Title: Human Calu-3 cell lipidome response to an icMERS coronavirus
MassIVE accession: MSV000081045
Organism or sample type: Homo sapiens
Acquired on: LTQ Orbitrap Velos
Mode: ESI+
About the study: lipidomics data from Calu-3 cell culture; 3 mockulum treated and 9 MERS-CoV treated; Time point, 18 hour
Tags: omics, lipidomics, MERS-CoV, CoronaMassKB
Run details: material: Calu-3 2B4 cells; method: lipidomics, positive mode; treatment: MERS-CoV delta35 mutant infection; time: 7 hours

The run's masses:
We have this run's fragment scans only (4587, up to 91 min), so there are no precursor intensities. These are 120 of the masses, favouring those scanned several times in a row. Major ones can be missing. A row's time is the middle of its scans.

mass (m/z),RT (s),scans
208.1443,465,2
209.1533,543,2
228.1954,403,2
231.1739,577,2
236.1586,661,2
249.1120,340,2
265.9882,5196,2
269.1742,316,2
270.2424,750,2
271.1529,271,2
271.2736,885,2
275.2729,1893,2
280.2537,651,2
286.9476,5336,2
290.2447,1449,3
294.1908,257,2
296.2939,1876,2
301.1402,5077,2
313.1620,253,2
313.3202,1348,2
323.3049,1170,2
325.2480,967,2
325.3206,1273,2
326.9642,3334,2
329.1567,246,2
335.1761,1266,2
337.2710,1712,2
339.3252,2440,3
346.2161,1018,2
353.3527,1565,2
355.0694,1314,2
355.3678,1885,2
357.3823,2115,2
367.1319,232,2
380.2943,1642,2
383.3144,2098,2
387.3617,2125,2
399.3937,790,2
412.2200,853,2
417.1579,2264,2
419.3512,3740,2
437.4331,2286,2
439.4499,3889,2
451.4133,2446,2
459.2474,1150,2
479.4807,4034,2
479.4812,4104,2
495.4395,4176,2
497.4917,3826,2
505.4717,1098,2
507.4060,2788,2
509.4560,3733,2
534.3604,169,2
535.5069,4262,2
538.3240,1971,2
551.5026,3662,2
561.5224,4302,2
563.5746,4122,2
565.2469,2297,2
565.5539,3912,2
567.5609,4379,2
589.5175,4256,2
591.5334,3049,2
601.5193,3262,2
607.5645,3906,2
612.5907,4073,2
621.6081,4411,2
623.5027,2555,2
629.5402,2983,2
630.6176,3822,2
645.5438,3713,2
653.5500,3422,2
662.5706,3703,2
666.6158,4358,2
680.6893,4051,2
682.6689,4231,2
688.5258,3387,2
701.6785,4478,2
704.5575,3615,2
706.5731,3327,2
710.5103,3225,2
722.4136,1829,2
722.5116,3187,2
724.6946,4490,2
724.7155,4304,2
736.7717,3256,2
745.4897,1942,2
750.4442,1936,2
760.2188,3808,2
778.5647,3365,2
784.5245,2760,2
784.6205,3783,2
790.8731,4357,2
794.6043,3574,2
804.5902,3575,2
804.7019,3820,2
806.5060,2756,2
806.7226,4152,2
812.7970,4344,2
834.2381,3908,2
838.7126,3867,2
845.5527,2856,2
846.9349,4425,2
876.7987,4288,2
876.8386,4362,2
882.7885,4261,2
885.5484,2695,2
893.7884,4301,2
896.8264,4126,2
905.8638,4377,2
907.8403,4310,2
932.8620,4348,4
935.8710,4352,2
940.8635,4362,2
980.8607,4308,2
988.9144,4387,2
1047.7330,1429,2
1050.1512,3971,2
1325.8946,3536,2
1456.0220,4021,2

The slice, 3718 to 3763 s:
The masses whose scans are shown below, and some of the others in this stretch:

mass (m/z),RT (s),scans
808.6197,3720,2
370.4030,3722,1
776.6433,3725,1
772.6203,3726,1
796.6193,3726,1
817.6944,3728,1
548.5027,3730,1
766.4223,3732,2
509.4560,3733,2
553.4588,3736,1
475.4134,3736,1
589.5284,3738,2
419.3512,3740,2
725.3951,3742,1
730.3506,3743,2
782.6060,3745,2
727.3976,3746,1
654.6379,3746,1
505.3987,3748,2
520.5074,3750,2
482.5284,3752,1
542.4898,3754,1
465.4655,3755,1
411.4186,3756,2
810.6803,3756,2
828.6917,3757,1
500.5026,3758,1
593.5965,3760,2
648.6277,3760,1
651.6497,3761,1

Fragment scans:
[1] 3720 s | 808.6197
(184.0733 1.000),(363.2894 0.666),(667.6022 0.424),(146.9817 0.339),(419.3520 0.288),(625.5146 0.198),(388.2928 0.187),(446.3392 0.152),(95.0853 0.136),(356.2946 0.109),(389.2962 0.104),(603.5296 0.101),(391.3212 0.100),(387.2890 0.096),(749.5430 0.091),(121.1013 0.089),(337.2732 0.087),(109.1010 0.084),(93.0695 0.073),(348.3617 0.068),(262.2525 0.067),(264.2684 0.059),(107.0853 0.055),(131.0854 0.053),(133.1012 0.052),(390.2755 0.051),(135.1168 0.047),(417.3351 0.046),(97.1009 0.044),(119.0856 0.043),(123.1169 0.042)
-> Tentative composition C47H87NO7P+.
Fragment ions:
  93.0695 C7H9+
  95.0853 C7H11+
  97.1009 C7H13+
  107.0853 C8H11+
  109.1010 C8H13+
  119.0856 C9H11+
  121.1013 C9H13+
  123.1169 C9H15+
  131.0854 C10H11+
  133.1012 C10H13+
  135.1168 C10H15+
  184.0733 C5H15NO4P+
  262.2525 C18H32N+
  264.2684 C18H34N+
  337.2732 C21H37O3+
  348.3617 C24H46N+
  356.2946 C24H38NO+
  363.2894 C23H39O3+
  387.2890 C25H39O3+
  390.2755 C20H41NO4P+
  391.3212 C25H43O3+
  417.3351 C27H45O3+
  419.3520 C27H47O3+
  446.3392 C24H49NO4P+
  625.5146 C34H74O7P+
  667.6022 C45H79O3+

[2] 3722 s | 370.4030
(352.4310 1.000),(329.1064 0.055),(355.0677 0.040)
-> Tentative composition C24H52NO+. This scan alone may not settle the call. Much of the strong signal is not assigned to this ion.

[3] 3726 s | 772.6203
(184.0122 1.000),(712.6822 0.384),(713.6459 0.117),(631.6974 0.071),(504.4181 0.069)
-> Tentative composition C44H87NO7P+. Another ion of the same compound would help confirm this.
Fragment ions:
  504.4181 C28H59NO4P+

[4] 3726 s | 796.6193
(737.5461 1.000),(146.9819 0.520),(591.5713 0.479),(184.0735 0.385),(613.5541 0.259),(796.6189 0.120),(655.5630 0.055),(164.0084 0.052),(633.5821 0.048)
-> Tentative composition C44H88NNaO7P+.
Fragment ions:
  146.9819 C2H5NaO4P+
  164.0084 C2H8NNaO4P+
  591.5713 C39H75O3+
  633.5821 C41H77O4+
  737.5461 C41H79NaO7P+
  796.6189 C44H88NNaO7P+ precursor

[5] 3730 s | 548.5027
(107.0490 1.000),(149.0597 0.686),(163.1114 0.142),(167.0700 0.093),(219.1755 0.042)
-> [M+NH4]+ of C35H62O3; probably Irganox 1076, CCCCCCCCCCCCCCCCCCOC(=O)CCc1cc(C(C)(C)C)c(O)c(C(C)(C)C)c1 or a near isomer.
Fragment ions:
  107.0490 C7H7O+
  149.0597 C9H9O2+
  163.1114 C11H15O+
  167.0700 C9H11O3+

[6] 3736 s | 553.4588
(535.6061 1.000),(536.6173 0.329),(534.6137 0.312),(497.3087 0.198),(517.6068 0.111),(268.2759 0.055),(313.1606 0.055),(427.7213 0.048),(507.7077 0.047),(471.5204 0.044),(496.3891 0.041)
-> Tentative composition C35H62NaO3+. Another ion of the same compound would help confirm this.

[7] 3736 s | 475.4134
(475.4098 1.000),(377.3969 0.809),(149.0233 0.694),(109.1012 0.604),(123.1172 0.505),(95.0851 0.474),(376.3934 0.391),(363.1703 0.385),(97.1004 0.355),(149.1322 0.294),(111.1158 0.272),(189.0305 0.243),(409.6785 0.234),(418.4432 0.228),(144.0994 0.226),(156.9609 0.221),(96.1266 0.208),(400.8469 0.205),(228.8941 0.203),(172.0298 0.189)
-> Tentative composition C31H55O3+. This scan alone may not settle the call.

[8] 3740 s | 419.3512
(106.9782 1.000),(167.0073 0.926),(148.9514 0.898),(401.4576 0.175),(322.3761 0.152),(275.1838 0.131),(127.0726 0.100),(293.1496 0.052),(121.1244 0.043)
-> The ion is C27H47O3+. This scan alone may not settle the call. Much of the strong signal is not assigned to this ion.

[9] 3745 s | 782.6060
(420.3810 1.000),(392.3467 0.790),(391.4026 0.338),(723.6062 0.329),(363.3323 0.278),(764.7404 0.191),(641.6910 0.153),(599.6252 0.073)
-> The ion is C45H85NO7P+. This scan alone may not settle the call.

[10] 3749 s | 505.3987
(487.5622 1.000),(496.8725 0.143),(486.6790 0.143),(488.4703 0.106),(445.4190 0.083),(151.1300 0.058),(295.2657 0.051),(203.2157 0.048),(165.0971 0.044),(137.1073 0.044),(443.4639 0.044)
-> Tentative composition C30H53N2O4+. This scan alone may not settle the call. Much of the strong signal is not assigned to this ion.

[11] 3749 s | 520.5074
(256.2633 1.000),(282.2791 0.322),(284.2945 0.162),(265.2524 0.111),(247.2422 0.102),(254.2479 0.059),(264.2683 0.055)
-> Tentatively N-hexadecanoyloctadec-9-enamide, CCCCCCCCC=CCCCCCCCC(=O)NC(=O)CCCCCCCCCCCCCCC or a related isomer (C34H65NO2, [M+H]+).
Fragment ions:
  247.2422 C18H31+
  254.2479 C16H32NO+
  256.2633 C16H34NO+
  264.2683 C18H34N+
  265.2524 C18H33O+
  282.2791 C18H36NO+
  284.2945 C18H38NO+

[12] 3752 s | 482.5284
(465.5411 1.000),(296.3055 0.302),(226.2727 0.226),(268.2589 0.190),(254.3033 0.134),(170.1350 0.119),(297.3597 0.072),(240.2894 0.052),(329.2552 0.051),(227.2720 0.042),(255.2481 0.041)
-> The ion is C32H68NO+. This scan alone may not settle the call.

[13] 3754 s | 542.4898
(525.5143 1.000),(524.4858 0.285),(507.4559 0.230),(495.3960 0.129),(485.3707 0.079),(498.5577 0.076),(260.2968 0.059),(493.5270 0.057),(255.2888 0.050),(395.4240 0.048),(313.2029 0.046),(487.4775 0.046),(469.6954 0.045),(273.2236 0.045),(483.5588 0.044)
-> Appears at about the same time as scan 11, and the two masses fit one molecule, C34H65NO2, as [M+H]+ there and [M+Na]+ here. The ion is then C34H65NNaO2+.

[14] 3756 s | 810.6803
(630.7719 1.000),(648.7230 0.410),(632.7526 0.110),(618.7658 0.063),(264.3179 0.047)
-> The ion is C48H92NO8+. This scan alone may not settle the call. Much of the strong signal is not assigned to this ion.

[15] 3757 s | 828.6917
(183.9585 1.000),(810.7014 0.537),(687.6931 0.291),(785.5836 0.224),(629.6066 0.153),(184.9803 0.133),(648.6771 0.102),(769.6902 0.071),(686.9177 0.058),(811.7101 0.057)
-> Tentative composition C48H94NO9+. This scan alone may not settle the call. Much of the strong signal is not assigned to this ion.

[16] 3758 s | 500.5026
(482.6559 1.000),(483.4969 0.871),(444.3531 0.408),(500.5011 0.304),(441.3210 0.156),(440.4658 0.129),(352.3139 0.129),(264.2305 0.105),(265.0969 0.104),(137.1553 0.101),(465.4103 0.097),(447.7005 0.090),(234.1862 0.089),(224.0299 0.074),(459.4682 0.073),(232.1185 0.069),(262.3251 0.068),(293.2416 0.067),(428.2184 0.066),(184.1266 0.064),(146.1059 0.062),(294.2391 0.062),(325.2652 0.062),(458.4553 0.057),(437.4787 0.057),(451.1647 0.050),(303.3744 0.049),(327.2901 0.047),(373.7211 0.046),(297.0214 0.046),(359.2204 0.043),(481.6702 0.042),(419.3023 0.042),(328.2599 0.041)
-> Tentative composition C31H66NO3+. This scan alone may not settle the call. Much of the strong signal is not assigned to this ion.

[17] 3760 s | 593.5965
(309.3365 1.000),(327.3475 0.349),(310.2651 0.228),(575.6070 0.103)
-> Tentative composition C38H77N2O2+. This scan alone may not settle the call.

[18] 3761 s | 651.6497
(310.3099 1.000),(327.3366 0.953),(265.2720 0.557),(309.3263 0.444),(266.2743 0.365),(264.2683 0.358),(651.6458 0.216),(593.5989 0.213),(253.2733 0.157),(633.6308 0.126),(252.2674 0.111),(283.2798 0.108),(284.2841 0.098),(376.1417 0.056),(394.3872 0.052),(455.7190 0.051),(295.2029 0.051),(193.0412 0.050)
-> Likely inorganic or metal-containing ion. This scan alone may not settle the call.

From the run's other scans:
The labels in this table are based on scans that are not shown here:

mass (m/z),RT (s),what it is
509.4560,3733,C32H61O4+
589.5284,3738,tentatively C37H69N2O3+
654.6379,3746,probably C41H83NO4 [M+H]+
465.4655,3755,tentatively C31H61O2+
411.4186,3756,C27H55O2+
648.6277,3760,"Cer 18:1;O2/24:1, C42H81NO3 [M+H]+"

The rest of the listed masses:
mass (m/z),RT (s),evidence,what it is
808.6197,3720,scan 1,tentatively C47H87NO7P+
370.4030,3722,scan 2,tentatively C24H52NO+ (the spectrum may be mixed)
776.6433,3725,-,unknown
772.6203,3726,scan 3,tentatively C44H87NO7P+
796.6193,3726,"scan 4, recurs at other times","tentatively C44H88NNaO7P+ (perhaps background, or a peak's tail)"
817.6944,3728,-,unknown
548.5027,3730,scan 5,"likely Irganox 1076 or an isomer, C35H62O3 [M+NH4]+, usually a lab contaminant"
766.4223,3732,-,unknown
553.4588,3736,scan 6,tentatively C35H62NaO3+
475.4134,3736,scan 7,tentatively C31H55O3+
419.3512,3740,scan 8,probably C27H47O3+ (the spectrum may be mixed)
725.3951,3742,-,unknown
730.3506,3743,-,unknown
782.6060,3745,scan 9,probably C45H85NO7P+
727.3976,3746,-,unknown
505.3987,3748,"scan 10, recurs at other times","tentatively C30H53N2O4+ (the spectrum may be mixed) (perhaps background, or a peak's tail)"
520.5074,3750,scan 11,"tentatively N-hexadecanoyloctadec-9-enamide or an isomer, C34H65NO2 [M+H]+, usually a lab contaminant"
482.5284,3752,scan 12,probably C32H68NO+
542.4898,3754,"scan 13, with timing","probably [M+Na]+ of the molecule that gives 520.5074 (tentatively N-hexadecanoyloctadec-9-enamide or an isomer), usually a lab contaminant"
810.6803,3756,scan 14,probably C48H92NO8+ (the spectrum may be mixed)
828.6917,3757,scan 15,tentatively C48H94NO9+ (the spectrum may be mixed)
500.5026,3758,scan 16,tentatively C31H66NO3+ (the spectrum may be mixed)
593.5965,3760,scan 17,tentatively C38H77N2O2+
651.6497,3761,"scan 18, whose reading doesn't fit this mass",unknown

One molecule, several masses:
- At 3750 s, 2 masses probably come from one molecule, tentatively N-hexadecanoyloctadec-9-enamide or an isomer (C34H65NO2), usually a lab contaminant: 520.5074 [M+H]+ and 542.4898 [M+Na]+.